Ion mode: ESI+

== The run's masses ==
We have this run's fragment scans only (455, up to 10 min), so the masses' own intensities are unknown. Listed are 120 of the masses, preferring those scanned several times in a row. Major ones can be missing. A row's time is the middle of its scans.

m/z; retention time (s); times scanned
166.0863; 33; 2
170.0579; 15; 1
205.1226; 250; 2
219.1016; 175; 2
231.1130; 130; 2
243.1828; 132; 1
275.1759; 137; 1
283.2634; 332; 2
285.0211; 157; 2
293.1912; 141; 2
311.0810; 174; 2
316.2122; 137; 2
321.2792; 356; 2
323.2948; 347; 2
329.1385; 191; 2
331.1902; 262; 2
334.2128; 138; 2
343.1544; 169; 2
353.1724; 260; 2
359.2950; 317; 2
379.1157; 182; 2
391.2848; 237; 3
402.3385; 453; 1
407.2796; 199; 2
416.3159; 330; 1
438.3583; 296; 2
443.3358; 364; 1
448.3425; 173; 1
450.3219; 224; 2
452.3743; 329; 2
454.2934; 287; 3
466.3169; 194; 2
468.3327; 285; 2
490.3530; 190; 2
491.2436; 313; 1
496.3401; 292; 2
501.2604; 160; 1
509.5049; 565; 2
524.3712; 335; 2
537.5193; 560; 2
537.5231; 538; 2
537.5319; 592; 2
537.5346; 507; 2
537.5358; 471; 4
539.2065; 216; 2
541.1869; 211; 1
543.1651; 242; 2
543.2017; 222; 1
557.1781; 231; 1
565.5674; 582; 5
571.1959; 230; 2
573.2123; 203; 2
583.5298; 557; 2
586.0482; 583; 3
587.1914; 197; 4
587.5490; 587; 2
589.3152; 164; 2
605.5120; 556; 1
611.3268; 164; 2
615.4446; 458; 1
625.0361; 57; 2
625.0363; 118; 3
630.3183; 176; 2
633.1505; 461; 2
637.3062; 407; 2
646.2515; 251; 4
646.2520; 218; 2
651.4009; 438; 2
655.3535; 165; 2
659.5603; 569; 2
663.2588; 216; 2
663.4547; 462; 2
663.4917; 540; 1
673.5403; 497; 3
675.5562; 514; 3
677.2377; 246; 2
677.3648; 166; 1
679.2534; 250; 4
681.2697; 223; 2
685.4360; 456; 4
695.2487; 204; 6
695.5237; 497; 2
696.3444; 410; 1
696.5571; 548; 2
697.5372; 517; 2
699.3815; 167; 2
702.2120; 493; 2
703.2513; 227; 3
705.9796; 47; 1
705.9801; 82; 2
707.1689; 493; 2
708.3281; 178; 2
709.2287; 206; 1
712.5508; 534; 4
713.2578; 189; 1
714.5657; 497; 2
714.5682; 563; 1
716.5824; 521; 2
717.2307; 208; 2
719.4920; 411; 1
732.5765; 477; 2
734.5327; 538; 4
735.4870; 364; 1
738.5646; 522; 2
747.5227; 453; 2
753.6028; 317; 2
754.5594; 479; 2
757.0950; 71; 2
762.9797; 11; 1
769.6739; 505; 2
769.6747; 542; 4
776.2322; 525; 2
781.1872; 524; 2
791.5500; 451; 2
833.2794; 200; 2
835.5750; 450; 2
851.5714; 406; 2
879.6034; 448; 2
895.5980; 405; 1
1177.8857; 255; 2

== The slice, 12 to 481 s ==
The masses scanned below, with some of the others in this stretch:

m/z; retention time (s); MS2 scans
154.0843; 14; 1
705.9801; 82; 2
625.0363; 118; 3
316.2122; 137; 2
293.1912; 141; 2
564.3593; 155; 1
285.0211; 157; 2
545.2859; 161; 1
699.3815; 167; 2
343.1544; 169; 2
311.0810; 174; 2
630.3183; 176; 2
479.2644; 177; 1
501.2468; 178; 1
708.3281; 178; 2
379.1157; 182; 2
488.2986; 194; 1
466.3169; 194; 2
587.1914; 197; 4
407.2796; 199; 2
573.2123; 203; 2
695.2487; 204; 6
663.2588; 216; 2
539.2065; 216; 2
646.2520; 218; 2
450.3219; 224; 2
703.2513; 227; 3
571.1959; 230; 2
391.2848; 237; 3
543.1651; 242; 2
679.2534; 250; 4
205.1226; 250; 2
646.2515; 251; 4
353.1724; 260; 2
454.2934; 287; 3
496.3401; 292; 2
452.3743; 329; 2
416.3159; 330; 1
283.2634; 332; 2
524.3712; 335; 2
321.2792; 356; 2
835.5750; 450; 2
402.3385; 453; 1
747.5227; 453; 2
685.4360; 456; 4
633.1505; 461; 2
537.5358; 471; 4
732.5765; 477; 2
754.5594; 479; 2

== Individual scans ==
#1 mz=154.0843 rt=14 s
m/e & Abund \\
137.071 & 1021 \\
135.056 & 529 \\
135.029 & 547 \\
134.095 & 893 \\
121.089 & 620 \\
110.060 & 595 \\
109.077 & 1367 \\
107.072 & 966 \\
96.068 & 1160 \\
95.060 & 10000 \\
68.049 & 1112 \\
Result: Best ion formula, uncertain: C6H13NNaO2+. This ion alone may not settle the call. Much of the strong signal is not assigned to this ion.

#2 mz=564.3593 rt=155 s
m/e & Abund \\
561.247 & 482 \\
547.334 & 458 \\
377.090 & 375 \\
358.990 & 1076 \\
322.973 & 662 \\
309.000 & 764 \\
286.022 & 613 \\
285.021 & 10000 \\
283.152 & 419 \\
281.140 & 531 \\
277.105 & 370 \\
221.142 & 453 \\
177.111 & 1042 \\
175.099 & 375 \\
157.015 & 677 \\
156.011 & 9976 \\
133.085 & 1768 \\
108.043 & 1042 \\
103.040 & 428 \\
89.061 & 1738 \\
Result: The ion is C24H54NO13+. This ion alone may not settle the call.

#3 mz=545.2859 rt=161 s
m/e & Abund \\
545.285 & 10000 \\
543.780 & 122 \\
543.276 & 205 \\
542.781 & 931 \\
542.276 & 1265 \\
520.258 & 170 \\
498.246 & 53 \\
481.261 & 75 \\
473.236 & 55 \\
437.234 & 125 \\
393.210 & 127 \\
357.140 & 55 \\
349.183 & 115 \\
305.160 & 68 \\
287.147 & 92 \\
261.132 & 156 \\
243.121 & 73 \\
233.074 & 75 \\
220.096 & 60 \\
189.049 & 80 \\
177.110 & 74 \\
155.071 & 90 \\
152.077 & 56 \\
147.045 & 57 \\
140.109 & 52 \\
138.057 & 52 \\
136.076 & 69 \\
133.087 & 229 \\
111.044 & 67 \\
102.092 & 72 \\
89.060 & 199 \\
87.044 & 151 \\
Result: Fragments with one fitting formula: 136.076 C8H10NO+, 111.044 C6H7O2+, 89.060 C4H9O2+, 87.044 C4H7O2+.

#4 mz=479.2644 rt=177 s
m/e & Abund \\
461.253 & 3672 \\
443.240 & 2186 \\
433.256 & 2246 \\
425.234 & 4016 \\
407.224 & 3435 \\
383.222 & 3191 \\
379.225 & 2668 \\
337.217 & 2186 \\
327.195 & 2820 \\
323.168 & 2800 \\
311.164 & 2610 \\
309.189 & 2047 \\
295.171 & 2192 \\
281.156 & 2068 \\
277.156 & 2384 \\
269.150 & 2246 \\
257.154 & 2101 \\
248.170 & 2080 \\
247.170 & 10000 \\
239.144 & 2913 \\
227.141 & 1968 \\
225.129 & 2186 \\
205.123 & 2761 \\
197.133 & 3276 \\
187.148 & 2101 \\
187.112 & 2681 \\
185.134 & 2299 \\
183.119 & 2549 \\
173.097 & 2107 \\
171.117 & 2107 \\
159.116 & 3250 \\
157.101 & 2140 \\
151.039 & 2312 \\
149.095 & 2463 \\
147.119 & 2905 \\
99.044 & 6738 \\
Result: Ion C26H39O8+, likely [M+H]+ of C26H38O8; structure open.
Fragment ions:
- m/z 461.253 C26H37O7+
- m/z 383.222 C24H31O4+
- m/z 337.217 C23H29O2+
- m/z 327.195 C21H27O3+
- m/z 257.154 C17H21O2+
- m/z 247.170 C16H23O2+
- m/z 239.144 C17H19O+
- m/z 205.123 C13H17O2+
- m/z 197.133 C15H17+
- m/z 187.148 C14H19+
- m/z 187.112 C13H15O+
- m/z 173.097 C12H13O+
- m/z 171.117 C13H15+
- m/z 159.116 C12H15+
- m/z 157.101 C12H13+
- m/z 151.039 C8H7O3+
- m/z 99.044 C5H7O2+

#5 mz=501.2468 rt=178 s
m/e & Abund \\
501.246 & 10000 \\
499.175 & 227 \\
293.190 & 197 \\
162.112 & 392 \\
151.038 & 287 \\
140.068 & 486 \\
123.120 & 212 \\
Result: Appears at about the same time as scan 4, and together they fit one molecule, C26H38O8, as [M+H]+ there and [M+Na]+ here. So this ion is probably C26H38NaO8+.

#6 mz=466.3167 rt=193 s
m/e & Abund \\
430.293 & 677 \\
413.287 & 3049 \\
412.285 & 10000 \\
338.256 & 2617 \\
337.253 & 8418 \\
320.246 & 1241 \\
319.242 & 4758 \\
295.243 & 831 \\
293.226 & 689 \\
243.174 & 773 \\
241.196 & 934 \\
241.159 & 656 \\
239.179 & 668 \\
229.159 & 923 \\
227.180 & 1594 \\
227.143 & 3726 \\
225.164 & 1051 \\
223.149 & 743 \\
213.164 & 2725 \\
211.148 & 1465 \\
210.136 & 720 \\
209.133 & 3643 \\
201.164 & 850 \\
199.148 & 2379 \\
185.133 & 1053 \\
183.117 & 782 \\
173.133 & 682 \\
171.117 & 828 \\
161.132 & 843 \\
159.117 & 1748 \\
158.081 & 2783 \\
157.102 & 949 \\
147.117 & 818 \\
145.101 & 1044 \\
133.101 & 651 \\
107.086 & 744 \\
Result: [M+H]+, C26H43NO6, CC(CCC(=O)NCC(=O)O)C1CCC2C3C(O)CC4CC(O)CCC4(C)C3CC(O)C12C, glycocholic acid [level 2]. Compound class: Steroids and steroid derivatives.
Fragment ions:
- m/z 412.285 C26H38NO3+
- m/z 337.253 C24H33O+
- m/z 319.242 C24H31+
- m/z 243.174 C17H23O+
- m/z 241.196 C18H25+
- m/z 241.159 C17H21O+
- m/z 239.179 C18H23+
- m/z 229.159 C16H21O+
- m/z 227.180 C17H23+
- m/z 227.143 C16H19O+
- m/z 225.164 C17H21+
- m/z 223.149 C17H19+
- m/z 213.164 C16H21+
- m/z 211.148 C16H19+
- m/z 209.133 C16H17+
- m/z 201.164 C15H21+
- m/z 199.148 C15H19+
- m/z 185.133 C14H17+
- m/z 183.117 C14H15+
- m/z 173.133 C13H17+
- m/z 171.117 C13H15+
- m/z 161.132 C12H17+
- m/z 159.117 C12H15+
- m/z 158.081 C7H12NO3+ from *C(C)CCC(=O)NCC(=O)O
- m/z 157.102 C12H13+
- m/z 147.117 C11H15+
- m/z 145.101 C11H13+
- m/z 133.101 C10H13+
- m/z 107.086 C8H11+

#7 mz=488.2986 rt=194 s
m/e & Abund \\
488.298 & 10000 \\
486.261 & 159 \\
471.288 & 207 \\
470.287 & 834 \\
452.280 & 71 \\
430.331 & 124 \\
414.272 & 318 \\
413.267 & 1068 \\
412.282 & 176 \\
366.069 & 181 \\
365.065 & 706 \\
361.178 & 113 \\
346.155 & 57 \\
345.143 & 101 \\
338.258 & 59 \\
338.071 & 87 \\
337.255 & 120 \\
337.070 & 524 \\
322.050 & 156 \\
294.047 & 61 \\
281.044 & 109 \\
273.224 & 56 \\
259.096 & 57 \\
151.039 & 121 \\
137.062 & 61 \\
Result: Appears at about the same time as scan 6, and together they fit one molecule, C26H43NO6, as [M+H]+ there and [M+Na]+ here. Likely glycocholic acid, CC(CCC(=O)NCC(=O)O)C1CCC2C3C(O)CC4CC(O)CCC4(C)C3CC(O)C12C or a close isomer (C26H43NO6, [M+Na]+).

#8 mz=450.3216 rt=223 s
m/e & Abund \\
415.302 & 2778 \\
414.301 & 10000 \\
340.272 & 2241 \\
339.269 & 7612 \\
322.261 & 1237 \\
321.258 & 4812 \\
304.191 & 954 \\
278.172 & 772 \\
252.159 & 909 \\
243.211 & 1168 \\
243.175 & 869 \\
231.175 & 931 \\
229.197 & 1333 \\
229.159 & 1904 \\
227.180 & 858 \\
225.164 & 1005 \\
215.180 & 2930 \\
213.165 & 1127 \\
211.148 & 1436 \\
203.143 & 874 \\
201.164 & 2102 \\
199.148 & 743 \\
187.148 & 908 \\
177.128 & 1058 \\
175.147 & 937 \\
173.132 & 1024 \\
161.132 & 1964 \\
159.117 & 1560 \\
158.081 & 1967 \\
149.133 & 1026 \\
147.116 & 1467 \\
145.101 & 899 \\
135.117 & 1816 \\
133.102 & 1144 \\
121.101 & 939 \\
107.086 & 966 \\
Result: Likely Glycoursodeoxycholic acid, CC(CCC(=O)NCC(=O)O)C1CCC2C3C(O)CC4CC(O)CCC4(C)C3CCC12C (C26H43NO5, [M+H]+). Likely class: Steroids and steroid derivatives.
Chance of each structure for C26H43NO5 [M+H]+:
- Glycoursodeoxycholic acid, CC(CCC(=O)NCC(=O)O)C1CCC2C3C(O)CC4CC(O)CCC4(C)C3CCC12C 0.82
- glycodeoxycholic acid, CC(CCC(=O)NCC(=O)O)C1CCC2C3CCC4CC(O)CCC4(C)C3CC(O)C12C 0.03
- something else 0.15
Fragment ions:
- m/z 414.301 C26H40NO3+
- m/z 339.269 C24H35O+
- m/z 321.258 C24H33+
- m/z 304.191 C18H26NO3+
- m/z 252.159 C14H22NO3+
- m/z 243.211 C18H27+
- m/z 243.175 C17H23O+
- m/z 231.175 C16H23O+
- m/z 229.159 C16H21O+
- m/z 227.180 C17H23+
- m/z 225.164 C17H21+
- m/z 215.180 C16H23+
- m/z 211.148 C16H19+
- m/z 203.143 C14H19O+
- m/z 201.164 C15H21+
- m/z 199.148 C15H19+
- m/z 187.148 C14H19+
- m/z 177.128 C12H17O+
- m/z 173.132 C13H17+
- m/z 161.132 C12H17+
- m/z 159.117 C12H15+
- m/z 158.081 C7H12NO3+ from *C(C)CCC(=O)NCC(=O)O
- m/z 149.133 C11H17+
- m/z 147.116 C11H15+
- m/z 145.101 C11H13+
- m/z 135.117 C10H15+
- m/z 133.102 C10H13+
- m/z 121.101 C9H13+
- m/z 107.086 C8H11+

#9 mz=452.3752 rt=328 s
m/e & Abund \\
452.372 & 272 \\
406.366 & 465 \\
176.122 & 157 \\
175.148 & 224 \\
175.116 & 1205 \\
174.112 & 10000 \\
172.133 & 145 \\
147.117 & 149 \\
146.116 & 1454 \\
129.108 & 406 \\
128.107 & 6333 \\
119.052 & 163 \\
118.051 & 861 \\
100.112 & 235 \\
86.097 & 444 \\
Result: Fragments with one fitting formula: 174.112 C8H16NO3+, 128.107 C7H14NO+.

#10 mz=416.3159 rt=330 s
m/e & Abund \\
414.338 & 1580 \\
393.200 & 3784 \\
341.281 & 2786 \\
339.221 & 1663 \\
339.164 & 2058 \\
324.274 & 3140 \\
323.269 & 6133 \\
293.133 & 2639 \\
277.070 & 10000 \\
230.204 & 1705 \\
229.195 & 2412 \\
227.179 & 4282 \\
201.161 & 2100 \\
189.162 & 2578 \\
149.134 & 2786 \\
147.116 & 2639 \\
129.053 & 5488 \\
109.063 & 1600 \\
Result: Best ion formula, uncertain: C26H42NO3+. Much of the strong signal is not assigned to this ion.

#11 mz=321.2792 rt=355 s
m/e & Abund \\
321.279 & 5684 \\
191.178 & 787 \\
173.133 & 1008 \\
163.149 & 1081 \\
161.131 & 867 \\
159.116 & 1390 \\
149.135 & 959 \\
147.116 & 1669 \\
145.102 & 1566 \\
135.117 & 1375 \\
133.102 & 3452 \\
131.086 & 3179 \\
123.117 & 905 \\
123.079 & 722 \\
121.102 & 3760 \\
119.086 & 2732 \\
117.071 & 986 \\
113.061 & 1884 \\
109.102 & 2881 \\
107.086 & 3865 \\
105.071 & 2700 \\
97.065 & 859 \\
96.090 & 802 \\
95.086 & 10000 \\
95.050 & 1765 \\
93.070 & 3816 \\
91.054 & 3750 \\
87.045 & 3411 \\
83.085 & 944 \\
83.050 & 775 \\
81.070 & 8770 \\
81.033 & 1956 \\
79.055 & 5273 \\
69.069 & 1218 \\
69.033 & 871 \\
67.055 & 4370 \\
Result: A weak lead: FA 21:3, C21H36O2, [M+H]+.
Fragment ions:
- m/z 321.279 precursor
- m/z 173.133 C13H17+
- m/z 159.116 C12H15+
- m/z 147.116 C11H15+
- m/z 145.102 C11H13+
- m/z 135.117 C10H15+
- m/z 133.102 C10H13+
- m/z 131.086 C10H11+
- m/z 123.117 C9H15+
- m/z 121.102 C9H13+
- m/z 119.086 C9H11+
- m/z 107.086 C8H11+
- m/z 105.071 C8H9+
- m/z 97.065 C6H9O+
- m/z 95.086 C7H11+
- m/z 95.050 C6H7O+
- m/z 93.070 C7H9+
- m/z 91.054 C7H7+
- m/z 87.045 C4H7O2+
- m/z 83.085 C6H11+
- m/z 83.050 C5H7O+
- m/z 81.070 C6H9+
- m/z 81.033 C5H5O+
- m/z 79.055 C6H7+
- m/z 69.033 C4H5O+
- m/z 67.055 C5H7+

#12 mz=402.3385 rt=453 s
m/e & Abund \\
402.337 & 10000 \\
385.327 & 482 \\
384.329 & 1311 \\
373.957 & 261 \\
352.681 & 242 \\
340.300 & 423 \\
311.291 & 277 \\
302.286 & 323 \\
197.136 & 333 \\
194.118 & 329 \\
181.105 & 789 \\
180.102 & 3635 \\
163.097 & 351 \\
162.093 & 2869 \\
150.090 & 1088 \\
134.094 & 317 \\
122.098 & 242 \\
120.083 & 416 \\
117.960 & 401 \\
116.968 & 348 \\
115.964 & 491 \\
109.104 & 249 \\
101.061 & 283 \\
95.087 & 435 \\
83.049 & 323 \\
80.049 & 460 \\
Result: Precursor loses H2O to 384.329. Fragments with one fitting formula: 83.049 C5H7O+.

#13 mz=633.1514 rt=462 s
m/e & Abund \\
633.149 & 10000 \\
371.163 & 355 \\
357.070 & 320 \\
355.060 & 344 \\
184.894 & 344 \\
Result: Likely siloxane background ion. A better scan would help confirm this.

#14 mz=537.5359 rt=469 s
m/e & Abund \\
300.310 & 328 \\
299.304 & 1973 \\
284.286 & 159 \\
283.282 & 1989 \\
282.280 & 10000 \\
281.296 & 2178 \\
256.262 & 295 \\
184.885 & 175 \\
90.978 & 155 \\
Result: Tentatively N-[2-(hexadecanoylamino)ethyl]hexadecanamide, CCCCCCCCCCCCCCCC(=O)NCCNC(=O)CCCCCCCCCCCCCCC or a related isomer (C34H68N2O2, [M+H]+). Likely class: Fatty Acyls. A better scan would help confirm this.
Fragment ions:
- m/z 282.280 C18H36NO+
- m/z 281.296 C18H37N2+

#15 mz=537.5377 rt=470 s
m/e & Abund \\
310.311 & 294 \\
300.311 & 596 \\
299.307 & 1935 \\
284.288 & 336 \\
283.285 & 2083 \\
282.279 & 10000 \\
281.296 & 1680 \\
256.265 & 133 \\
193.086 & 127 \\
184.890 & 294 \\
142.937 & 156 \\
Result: Tentatively N-[2-(hexadecanoylamino)ethyl]hexadecanamide, CCCCCCCCCCCCCCCC(=O)NCCNC(=O)CCCCCCCCCCCCCCC or a related isomer (C34H68N2O2, [M+H]+). Likely class: Fatty Acyls.
Fragment ions:
- m/z 299.307 C18H39N2O+
- m/z 282.279 C18H36NO+
- m/z 281.296 C18H37N2+

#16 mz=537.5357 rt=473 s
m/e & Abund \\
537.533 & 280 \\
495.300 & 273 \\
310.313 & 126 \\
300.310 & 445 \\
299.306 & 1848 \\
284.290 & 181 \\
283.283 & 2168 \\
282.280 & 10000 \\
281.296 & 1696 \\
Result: Tentatively N-[2-(hexadecanoylamino)ethyl]hexadecanamide, CCCCCCCCCCCCCCCC(=O)NCCNC(=O)CCCCCCCCCCCCCCC or a related isomer (C34H68N2O2, [M+H]+). Likely class: Fatty Acyls.
Fragment ions:
- m/z 537.533 precursor
- m/z 299.306 C18H39N2O+
- m/z 282.280 C18H36NO+
- m/z 281.296 C18H37N2+

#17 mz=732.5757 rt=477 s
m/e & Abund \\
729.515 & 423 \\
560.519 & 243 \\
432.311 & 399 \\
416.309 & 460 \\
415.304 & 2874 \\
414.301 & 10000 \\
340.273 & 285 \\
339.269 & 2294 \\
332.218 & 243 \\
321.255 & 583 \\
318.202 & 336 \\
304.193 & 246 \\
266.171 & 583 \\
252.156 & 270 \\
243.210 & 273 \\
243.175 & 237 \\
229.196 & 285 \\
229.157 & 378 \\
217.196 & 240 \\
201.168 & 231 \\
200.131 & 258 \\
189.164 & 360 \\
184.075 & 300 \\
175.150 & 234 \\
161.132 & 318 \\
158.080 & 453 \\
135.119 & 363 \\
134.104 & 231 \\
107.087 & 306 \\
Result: Ion C44H78NO7+, likely [M+H]+ of C44H77NO7; structure open.
Chance of each structure for C44H77NO7 [M+H]+:
- CCCCCCC(O)CCCCCCCCCCC(=O)OC1CCC2(C)C(CCC3C2CC(O)C2(C)C(C(C)CCC(=O)NCC(=O)O)CCC32)C1 (in silico) 0.16
- something else 0.84
Fragment ions:
- m/z 414.301 C26H40NO3+
- m/z 158.080 C7H12NO3+

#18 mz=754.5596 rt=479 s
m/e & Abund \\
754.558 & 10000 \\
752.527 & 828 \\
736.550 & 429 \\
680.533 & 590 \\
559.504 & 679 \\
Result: Comes out with scan 17, and together they fit one molecule, C44H77NO7, as [M+H]+ there and [M+Na]+ here. So this ion is probably C44H77NNaO7+.

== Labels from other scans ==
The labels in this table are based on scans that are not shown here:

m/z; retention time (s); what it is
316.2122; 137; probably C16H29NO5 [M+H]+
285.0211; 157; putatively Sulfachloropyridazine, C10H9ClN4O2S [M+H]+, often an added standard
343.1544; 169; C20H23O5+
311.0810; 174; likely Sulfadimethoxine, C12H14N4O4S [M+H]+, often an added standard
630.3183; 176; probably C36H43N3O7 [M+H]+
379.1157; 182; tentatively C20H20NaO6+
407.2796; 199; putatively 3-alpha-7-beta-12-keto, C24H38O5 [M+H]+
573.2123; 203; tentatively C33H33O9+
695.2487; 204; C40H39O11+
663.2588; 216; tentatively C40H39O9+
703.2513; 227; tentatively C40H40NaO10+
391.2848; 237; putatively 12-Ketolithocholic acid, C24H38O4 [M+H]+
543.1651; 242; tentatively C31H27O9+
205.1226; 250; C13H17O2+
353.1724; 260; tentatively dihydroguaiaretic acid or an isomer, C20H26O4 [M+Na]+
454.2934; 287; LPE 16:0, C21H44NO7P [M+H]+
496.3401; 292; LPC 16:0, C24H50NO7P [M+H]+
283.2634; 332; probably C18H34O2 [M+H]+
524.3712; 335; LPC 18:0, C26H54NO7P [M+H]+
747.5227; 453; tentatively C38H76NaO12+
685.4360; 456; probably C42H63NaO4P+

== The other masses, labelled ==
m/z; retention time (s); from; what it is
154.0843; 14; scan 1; tentatively C6H13NNaO2+ (the spectrum may be mixed)
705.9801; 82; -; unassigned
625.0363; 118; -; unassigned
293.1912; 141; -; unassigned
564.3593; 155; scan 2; probably C24H54NO13+
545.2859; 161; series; likely an ethoxylated polymer, one of a series with steps of C2H4O
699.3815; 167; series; likely an ethoxylated polymer, one of a series with steps of C2H4O
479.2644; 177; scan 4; probably C26H38O8 [M+H]+
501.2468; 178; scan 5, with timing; probably [M+Na]+ of the molecule that gives 479.2644 (C26H38O8)
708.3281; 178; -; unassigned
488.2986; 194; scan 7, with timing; probably [M+Na]+ of the molecule that gives 466.3169 (putatively glycocholic acid)
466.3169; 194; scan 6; putatively glycocholic acid, C26H43NO6 [M+H]+
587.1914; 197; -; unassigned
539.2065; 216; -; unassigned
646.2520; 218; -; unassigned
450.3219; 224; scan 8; likely Glycoursodeoxycholic acid, C26H43NO5 [M+H]+
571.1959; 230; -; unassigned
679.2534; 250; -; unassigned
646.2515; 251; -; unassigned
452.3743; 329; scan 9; unassigned
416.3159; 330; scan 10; tentatively C26H42NO3+ (the spectrum may be mixed)
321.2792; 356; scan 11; tentatively FA 21:3, C21H36O2 [M+H]+
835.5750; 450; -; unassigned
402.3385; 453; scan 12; unassigned
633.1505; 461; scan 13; probably a siloxane background ion
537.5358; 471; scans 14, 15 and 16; tentatively N-[2-(hexadecanoylamino)ethyl]hexadecanamide or an isomer, C34H68N2O2 [M+H]+, usually a lab contaminant
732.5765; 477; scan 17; probably C44H77NO7 [M+H]+
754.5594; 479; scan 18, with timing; probably [M+Na]+ of the molecule that gives 732.5765 (C44H77NO7)

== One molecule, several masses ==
- At 177 s, 2 masses probably come from one molecule, C26H38O8: 479.2644 [M+H]+ and 501.2468 [M+Na]+.
- At 194 s, 2 masses probably come from one molecule, putatively glycocholic acid (C26H43NO6): 466.3169 [M+H]+ and 488.2986 [M+Na]+.
- At 477 s, 2 masses probably come from one molecule, C44H77NO7: 732.5765 [M+H]+ and 754.5594 [M+Na]+.